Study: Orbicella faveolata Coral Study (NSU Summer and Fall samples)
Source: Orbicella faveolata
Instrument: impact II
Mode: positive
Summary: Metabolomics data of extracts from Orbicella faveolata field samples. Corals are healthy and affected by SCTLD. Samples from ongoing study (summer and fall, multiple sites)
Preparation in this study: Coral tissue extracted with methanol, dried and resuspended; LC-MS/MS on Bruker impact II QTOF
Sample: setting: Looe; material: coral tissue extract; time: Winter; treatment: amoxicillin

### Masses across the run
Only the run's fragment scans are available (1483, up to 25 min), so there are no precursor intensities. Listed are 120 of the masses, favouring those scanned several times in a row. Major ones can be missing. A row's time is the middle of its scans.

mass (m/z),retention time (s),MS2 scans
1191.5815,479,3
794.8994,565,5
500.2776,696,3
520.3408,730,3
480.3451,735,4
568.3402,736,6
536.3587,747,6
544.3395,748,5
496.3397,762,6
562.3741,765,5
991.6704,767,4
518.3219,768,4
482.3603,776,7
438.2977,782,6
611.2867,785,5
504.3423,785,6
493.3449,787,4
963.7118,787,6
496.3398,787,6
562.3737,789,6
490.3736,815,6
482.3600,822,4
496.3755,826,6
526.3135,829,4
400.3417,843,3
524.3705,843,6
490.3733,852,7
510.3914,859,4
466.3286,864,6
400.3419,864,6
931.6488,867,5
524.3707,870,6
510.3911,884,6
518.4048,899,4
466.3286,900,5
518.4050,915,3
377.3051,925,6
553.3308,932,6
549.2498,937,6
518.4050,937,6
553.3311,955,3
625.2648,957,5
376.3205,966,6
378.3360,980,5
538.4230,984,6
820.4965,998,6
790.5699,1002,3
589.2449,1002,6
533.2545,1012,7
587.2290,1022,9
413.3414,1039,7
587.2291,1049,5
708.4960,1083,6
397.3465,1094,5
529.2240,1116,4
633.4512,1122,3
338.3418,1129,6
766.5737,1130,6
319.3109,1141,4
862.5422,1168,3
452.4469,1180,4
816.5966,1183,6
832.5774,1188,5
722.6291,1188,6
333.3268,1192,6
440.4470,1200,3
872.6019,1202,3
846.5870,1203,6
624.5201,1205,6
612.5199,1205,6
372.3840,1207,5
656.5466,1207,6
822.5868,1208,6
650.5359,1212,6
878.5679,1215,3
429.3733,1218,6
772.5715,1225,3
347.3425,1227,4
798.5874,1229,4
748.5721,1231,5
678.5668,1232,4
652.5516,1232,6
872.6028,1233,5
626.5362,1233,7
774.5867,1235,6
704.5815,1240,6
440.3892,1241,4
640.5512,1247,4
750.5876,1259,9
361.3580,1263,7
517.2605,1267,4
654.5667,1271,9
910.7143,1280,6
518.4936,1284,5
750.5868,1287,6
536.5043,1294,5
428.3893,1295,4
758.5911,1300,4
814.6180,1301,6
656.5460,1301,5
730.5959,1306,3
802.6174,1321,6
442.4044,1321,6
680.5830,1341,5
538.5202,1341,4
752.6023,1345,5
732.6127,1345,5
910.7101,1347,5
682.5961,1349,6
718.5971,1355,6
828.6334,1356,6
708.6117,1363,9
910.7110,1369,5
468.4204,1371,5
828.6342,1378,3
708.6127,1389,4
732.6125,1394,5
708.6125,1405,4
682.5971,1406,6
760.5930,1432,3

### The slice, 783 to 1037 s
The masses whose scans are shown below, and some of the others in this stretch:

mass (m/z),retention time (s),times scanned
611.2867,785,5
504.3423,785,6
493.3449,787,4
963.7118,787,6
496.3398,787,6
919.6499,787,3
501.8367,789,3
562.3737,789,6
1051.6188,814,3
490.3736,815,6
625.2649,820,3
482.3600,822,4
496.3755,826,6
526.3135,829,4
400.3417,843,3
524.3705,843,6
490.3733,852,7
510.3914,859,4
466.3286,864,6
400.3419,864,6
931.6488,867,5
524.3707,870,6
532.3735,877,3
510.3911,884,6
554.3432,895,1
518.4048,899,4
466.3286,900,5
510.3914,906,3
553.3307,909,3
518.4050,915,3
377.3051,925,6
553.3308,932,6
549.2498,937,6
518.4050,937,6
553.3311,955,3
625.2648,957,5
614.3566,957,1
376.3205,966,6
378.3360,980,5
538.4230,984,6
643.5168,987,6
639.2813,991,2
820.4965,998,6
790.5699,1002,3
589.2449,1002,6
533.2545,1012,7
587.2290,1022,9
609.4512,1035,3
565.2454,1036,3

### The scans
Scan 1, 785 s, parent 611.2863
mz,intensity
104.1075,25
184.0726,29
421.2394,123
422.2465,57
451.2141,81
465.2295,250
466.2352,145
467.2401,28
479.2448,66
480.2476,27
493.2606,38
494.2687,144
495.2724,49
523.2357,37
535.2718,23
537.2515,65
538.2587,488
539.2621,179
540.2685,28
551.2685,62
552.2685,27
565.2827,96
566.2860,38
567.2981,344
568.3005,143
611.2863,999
C35H39N4O6+; most likely C35H38N4O6 as [M+H]+. No structure assigned.
Annotated peaks:
104.1075: C5H14NO+
421.2394: C28H29N4+
422.2465: C30H32NO+
479.2448: C30H31N4O2+
493.2606: C31H33N4O2+
494.2687: C33H36NO3+
538.2587: C34H36NO5+ (loss of CH3N3O)
565.2827: C34H37N4O4+ (loss of CH2O2)
567.2981: C34H39N4O4+ (loss of CO2)
611.2863: C35H39N4O6+ (precursor)

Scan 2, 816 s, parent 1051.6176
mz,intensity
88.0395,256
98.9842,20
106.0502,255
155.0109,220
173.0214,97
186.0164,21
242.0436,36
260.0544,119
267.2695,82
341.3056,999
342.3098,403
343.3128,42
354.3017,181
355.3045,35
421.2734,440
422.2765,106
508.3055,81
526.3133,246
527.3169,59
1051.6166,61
Ion formula C48H97N2O18P2+; adduct and structure open.
Annotated peaks:
88.0395: C3H6NO2+
106.0502: C3H8NO3+
155.0109: C3H8O5P+
173.0214: C3H10O6P+
260.0544: C13H10NO5+
341.3056: C21H41O3+
354.3017: C24H38N2+•
508.3055: C31H42NO5+
1051.6166: C48H97N2O18P2+ (precursor)

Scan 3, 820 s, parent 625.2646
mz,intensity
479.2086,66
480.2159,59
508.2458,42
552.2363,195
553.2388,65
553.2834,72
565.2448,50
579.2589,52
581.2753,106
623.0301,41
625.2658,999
C35H37N4O7+; most likely C35H36N4O7 as [M+H]+. No structure assigned.
Annotated peaks:
480.2159: C31H30NO4+
565.2448: C33H33N4O5+ (loss of C2H4O2)
579.2589: C34H35N4O5+ (loss of CH2O2)
581.2753: C34H37N4O5+ (loss of CO2)
625.2658: C35H37N4O7+ (precursor)

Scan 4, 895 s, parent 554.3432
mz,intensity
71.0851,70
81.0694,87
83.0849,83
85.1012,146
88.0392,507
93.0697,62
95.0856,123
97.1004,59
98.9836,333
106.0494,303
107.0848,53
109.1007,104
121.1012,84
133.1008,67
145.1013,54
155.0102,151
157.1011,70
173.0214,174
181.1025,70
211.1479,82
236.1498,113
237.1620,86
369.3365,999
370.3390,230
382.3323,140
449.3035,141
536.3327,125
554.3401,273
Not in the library, but it fragments like LPS 18:1 offset by +30.0470 = +C2H6. (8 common, 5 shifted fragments) Formula C26H52NO9P, [M+H]+. The scaffold is a hypothesis.
Annotated peaks:
81.0694: C6H9+
88.0392: C3H6NO2+
93.0697: C7H9+
98.9836: H4O4P+
106.0494: C3H8NO3+
109.1007: C8H13+
121.1012: C9H13+
155.0102: C3H8O5P+
173.0214: C3H10O6P+
369.3365: C23H45O3+
382.3323: C23H44NO3+
449.3035: C23H46O6P+
554.3401: C26H53NO9P+ (precursor)

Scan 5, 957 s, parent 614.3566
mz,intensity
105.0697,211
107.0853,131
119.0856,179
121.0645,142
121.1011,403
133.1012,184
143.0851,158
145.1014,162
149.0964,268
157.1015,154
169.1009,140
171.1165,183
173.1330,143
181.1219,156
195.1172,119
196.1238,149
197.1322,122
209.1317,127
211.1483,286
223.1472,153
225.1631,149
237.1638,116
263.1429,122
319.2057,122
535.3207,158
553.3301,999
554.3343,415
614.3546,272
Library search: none. Formula: undetermined. Fragments with one fitting formula: 173.1330 C13H17+, 171.1165 C13H15+, 169.1009 C13H13+, 157.1015 C12H13+, 149.0964 C10H13O+, 145.1014 C11H13+, 143.0851 C11H11+, 133.1012 C10H13+, 121.1011 C9H13+, 121.0645 C8H9O+, 119.0856 C9H11+, 107.0853 C8H11+, 105.0697 C8H9+.

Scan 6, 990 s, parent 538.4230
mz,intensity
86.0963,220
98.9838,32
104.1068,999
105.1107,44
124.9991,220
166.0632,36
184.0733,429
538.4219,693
C28H61NO6P+; most likely C28H60NO6P as [M+H]+. No structure assigned.
Annotated peaks:
86.0963: C5H12N+
104.1068: C5H14NO+
124.9991: C2H6O4P+
184.0733: C5H15NO4P+
538.4219: C28H61NO6P+ (precursor)

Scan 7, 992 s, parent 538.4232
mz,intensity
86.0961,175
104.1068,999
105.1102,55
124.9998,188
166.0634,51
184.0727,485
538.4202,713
C28H61NO6P+; most likely C28H60NO6P as [M+H]+. No structure assigned.
Annotated peaks:
86.0961: C5H12N+
104.1068: C5H14NO+
124.9998: C2H6O4P+
166.0634: C5H13NO3P+
184.0727: C5H15NO4P+
538.4202: C28H61NO6P+ (precursor)

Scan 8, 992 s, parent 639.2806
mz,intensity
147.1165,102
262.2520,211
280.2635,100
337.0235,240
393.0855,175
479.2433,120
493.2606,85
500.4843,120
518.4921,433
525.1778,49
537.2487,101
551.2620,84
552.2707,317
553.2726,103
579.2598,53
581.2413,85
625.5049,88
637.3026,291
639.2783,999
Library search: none. Formula: undetermined. Neutral losses: C2H4O2 to 579.2598. Fragments with one fitting formula: 147.1165 C11H15+.

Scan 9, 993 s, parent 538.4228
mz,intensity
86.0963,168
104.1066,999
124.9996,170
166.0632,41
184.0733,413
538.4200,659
C28H61NO6P+; most likely C28H60NO6P as [M+H]+. No structure assigned.
Annotated peaks:
86.0963: C5H12N+
104.1066: C5H14NO+
124.9996: C2H6O4P+
166.0632: C5H13NO3P+
184.0733: C5H15NO4P+
538.4200: C28H61NO6P+ (precursor)

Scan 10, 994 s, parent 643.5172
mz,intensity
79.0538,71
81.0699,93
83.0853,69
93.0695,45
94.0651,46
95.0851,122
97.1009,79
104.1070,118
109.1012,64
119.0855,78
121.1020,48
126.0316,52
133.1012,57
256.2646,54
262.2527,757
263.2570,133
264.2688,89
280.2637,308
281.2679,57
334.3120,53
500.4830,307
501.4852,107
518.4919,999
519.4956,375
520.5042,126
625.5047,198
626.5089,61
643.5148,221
[M+H]+ of C36H71N2O5P; a weak lead is CCCCCCCCCC=CCCC=CC(O)C(COP(=O)(O)CCN)NC(=O)CCCCCCCCCCCCCCC or something close to it.
Annotated peaks:
79.0538: C6H7+
81.0699: C6H9+
83.0853: C6H11+
93.0695: C7H9+
94.0651: C6H8N+
95.0851: C7H11+
97.1009: C7H13+
104.1070: C5H14NO+
109.1012: C8H13+
119.0855: C9H11+
121.1020: C9H13+
126.0316: C2H9NO3P+
133.1012: C10H13+
262.2527: C18H32N+
264.2688: C18H34N+
280.2637: C18H34NO+
500.4830: C34H62NO+
518.4919: C34H64NO2+
625.5047: C36H70N2O4P+ (loss of H2O)
643.5148: C36H72N2O5P+ (precursor)

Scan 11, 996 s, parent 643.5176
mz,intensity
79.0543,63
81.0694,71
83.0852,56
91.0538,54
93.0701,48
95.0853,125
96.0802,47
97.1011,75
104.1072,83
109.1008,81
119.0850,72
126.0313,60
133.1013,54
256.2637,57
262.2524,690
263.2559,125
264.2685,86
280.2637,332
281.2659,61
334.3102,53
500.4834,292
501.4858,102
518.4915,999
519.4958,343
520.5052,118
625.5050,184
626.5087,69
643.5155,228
[M+H]+ of C36H71N2O5P; a weak lead is CCCCCCCCCC=CCCC=CC(O)C(COP(=O)(O)CCN)NC(=O)CCCCCCCCCCCCCCC or something close to it.
Annotated peaks:
79.0543: C6H7+
81.0694: C6H9+
83.0852: C6H11+
91.0538: C7H7+
93.0701: C7H9+
95.0853: C7H11+
96.0802: C6H10N+
97.1011: C7H13+
104.1072: C5H14NO+
109.1008: C8H13+
119.0850: C9H11+
126.0313: C2H9NO3P+
133.1013: C10H13+
256.2637: C16H34NO+
262.2524: C18H32N+
264.2685: C18H34N+
280.2637: C18H34NO+
334.3102: C22H40NO+
500.4834: C34H62NO+
518.4915: C34H64NO2+
625.5050: C36H70N2O4P+ (loss of H2O)
643.5155: C36H72N2O5P+ (precursor)

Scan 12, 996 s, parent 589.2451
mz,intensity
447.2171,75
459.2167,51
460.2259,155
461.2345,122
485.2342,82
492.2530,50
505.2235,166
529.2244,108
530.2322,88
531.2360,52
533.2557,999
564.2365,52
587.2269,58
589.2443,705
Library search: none. Ranked ion formulas (unconfirmed): C22H41N2O16+ 0.59. Under C22H41N2O16+: assigned ions: 533.2557 C20H41N2O14+, 529.2244 C20H37N2O14+, 505.2235 C18H37N2O14+, 485.2342 C19H37N2O12+, 461.2345 C17H37N2O12+, 459.2167 C17H35N2O12+, 447.2171 C16H35N2O12+. Neutral losses: C2H4O2 to 529.2244.

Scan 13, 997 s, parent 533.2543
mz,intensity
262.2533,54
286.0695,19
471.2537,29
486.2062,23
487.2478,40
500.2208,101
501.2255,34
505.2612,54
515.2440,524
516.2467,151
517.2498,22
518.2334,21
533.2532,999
C33H33N4O3+; most likely C33H32N4O3 as [M+H]+. No structure assigned.
Annotated peaks:
471.2537: C32H31N4+ (loss of CH2O3)
487.2478: C32H31N4O+ (loss of CH2O2)
500.2208: C32H28N4O2+•
505.2612: C32H33N4O2+ (loss of CO)
515.2440: C33H31N4O2+ (loss of H2O)
533.2532: C33H33N4O3+ (precursor)

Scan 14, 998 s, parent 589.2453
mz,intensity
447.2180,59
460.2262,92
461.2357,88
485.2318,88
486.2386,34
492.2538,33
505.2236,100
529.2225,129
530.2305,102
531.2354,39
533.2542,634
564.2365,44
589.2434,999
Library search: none. Ranked ion formulas (unconfirmed): C30H36F3N4O3S+ 0.13. Neutral losses: C2H4O2 to 529.2225.

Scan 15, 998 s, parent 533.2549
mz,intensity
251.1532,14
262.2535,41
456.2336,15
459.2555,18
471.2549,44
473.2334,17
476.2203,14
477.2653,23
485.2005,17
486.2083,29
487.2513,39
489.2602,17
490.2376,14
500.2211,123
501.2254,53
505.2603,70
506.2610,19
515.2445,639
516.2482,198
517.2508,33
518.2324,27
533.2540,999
C33H33N4O3+; most likely C33H32N4O3 as [M+H]+. No structure assigned.
Annotated peaks:
471.2549: C32H31N4+ (loss of CH2O3)
500.2211: C32H28N4O2+•
505.2603: C32H33N4O2+ (loss of CO)
515.2445: C33H31N4O2+ (loss of H2O)
533.2540: C33H33N4O3+ (precursor)

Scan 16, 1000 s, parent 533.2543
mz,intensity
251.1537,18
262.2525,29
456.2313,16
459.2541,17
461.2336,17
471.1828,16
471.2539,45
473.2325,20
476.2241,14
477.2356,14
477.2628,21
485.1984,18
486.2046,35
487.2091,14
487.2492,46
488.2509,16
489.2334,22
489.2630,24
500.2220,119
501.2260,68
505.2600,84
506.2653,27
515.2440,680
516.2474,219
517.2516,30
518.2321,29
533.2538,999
C33H33N4O3+; most likely C33H32N4O3 as [M+H]+. No structure assigned.
Annotated peaks:
471.2539: C32H31N4+ (loss of CH2O3)
487.2492: C32H31N4O+ (loss of CH2O2)
500.2220: C32H28N4O2+•
505.2600: C32H33N4O2+ (loss of CO)
515.2440: C33H31N4O2+ (loss of H2O)
533.2538: C33H33N4O3+ (precursor)

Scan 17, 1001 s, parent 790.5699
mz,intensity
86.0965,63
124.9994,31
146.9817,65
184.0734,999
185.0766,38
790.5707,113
Tentative composition C44H82NNaO7P+. Likely class: Glycerophospholipids.
Annotated peaks:
86.0965: C5H12N+
146.9817: C2H5NaO4P+
790.5707: C44H82NNaO7P+ (precursor)

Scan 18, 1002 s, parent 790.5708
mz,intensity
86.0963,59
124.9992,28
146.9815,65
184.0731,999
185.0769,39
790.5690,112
Tentative composition C44H82NNaO7P+.
Annotated peaks:
86.0963: C5H12N+
146.9815: C2H5NaO4P+
790.5690: C44H82NNaO7P+ (precursor)

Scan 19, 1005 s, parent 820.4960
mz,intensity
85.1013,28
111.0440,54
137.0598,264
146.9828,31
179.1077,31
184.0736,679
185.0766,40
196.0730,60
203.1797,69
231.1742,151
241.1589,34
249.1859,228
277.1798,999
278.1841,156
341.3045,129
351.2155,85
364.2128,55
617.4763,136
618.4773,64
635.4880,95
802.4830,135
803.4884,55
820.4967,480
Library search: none. Formula: undetermined. Neutral losses: H2O to 802.4830. Fragments with one fitting formula: 137.0598 C8H9O2+, 111.0440 C6H7O2+.

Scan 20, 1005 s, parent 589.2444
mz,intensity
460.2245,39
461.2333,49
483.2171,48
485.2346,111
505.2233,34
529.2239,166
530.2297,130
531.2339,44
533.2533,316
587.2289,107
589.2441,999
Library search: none. Ranked ion formulas (unconfirmed): C22H41N2O16+ 0.63. Under C22H41N2O16+: assigned ions: 533.2533 C20H41N2O14+, 529.2239 C20H37N2O14+, 505.2233 C18H37N2O14+, 485.2346 C19H37N2O12+, 483.2171 C19H35N2O12+, 461.2333 C17H37N2O12+. Neutral losses: C2H4O2 to 529.2239.

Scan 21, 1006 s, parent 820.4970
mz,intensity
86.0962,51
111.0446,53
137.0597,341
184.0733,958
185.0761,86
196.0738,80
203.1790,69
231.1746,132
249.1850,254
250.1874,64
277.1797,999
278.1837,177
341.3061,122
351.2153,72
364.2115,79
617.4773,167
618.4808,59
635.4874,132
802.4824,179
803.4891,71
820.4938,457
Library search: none. Formula: undetermined. Fragments with one fitting formula: 111.0446 C6H7O2+, 86.0962 C5H12N+.

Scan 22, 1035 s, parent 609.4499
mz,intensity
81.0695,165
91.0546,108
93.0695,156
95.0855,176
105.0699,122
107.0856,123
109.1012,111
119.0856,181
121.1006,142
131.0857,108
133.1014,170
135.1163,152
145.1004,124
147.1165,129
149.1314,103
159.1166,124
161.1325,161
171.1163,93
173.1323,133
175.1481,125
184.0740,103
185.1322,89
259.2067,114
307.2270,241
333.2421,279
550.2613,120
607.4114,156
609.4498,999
Best formula C39H60O5 as [M+H]+; not identified further.
Annotated peaks:
81.0695: C6H9+
91.0546: C7H7+
93.0695: C7H9+
95.0855: C7H11+
105.0699: C8H9+
107.0856: C8H11+
109.1012: C8H13+
119.0856: C9H11+
121.1006: C9H13+
131.0857: C10H11+
133.1014: C10H13+
135.1163: C10H15+
145.1004: C11H13+
147.1165: C11H15+
149.1314: C11H17+
159.1166: C12H15+
161.1325: C12H17+
171.1163: C13H15+
173.1323: C13H17+
175.1481: C13H19+
185.1322: C14H17+
307.2270: C19H31O3+
333.2421: C21H33O3+
609.4498: C39H61O5+ (precursor)

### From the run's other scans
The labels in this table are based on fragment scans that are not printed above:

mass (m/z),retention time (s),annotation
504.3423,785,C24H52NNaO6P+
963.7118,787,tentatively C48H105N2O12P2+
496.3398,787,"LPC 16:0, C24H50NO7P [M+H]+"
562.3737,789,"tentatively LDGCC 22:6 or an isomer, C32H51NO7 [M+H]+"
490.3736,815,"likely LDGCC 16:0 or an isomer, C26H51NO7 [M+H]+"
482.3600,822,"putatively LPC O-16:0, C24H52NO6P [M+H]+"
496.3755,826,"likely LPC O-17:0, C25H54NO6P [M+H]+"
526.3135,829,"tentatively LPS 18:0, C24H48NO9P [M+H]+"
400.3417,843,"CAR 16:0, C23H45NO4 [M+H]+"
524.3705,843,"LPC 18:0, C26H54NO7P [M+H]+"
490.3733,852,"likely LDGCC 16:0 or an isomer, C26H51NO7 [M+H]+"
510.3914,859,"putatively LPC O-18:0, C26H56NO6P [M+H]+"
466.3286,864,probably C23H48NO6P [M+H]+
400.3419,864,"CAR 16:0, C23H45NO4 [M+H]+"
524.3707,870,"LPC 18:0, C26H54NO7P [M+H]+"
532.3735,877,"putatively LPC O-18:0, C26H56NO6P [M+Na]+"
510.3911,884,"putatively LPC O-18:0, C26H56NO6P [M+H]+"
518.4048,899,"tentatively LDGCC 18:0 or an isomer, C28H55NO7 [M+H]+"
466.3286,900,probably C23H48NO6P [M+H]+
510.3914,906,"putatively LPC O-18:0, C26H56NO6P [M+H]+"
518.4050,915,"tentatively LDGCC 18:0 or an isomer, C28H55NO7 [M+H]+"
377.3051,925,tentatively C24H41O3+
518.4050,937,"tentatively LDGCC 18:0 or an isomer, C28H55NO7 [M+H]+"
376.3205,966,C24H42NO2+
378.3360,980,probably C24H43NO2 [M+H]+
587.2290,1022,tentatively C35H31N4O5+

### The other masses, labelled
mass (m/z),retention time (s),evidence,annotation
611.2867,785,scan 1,probably C35H38N4O6 [M+H]+
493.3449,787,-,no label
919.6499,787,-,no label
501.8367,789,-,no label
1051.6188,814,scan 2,C48H97N2O18P2+
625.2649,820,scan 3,probably C35H36N4O7 [M+H]+
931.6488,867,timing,probably [2M+H]+ of the molecule that gives 466.3286 (C23H48NO6P)
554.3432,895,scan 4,probably C26H52NO9P [M+H]+
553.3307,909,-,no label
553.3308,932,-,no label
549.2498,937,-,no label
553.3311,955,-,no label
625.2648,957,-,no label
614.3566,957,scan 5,no label
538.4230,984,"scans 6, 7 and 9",probably C28H60NO6P [M+H]+
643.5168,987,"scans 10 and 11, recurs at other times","tentatively CCCCCCCCCC=CCCC=CC(O)C(COP(=O)(O)CCN)NC(=O)CCCCCCCCCCCCCCC or an isomer, C36H71N2O5P [M+H]+ (perhaps background, or a peak's tail)"
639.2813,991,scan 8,no label
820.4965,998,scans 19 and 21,no label
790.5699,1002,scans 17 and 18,tentatively C44H82NNaO7P+
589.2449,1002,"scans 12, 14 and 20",no label
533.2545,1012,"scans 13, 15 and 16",probably C33H32N4O3 [M+H]+
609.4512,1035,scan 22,probably C39H60O5 [M+H]+
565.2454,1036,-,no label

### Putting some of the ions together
- At 864 s, 2 masses probably come from one molecule, C23H48NO6P: 466.3286 [M+H]+ and 931.6488 [2M+H]+.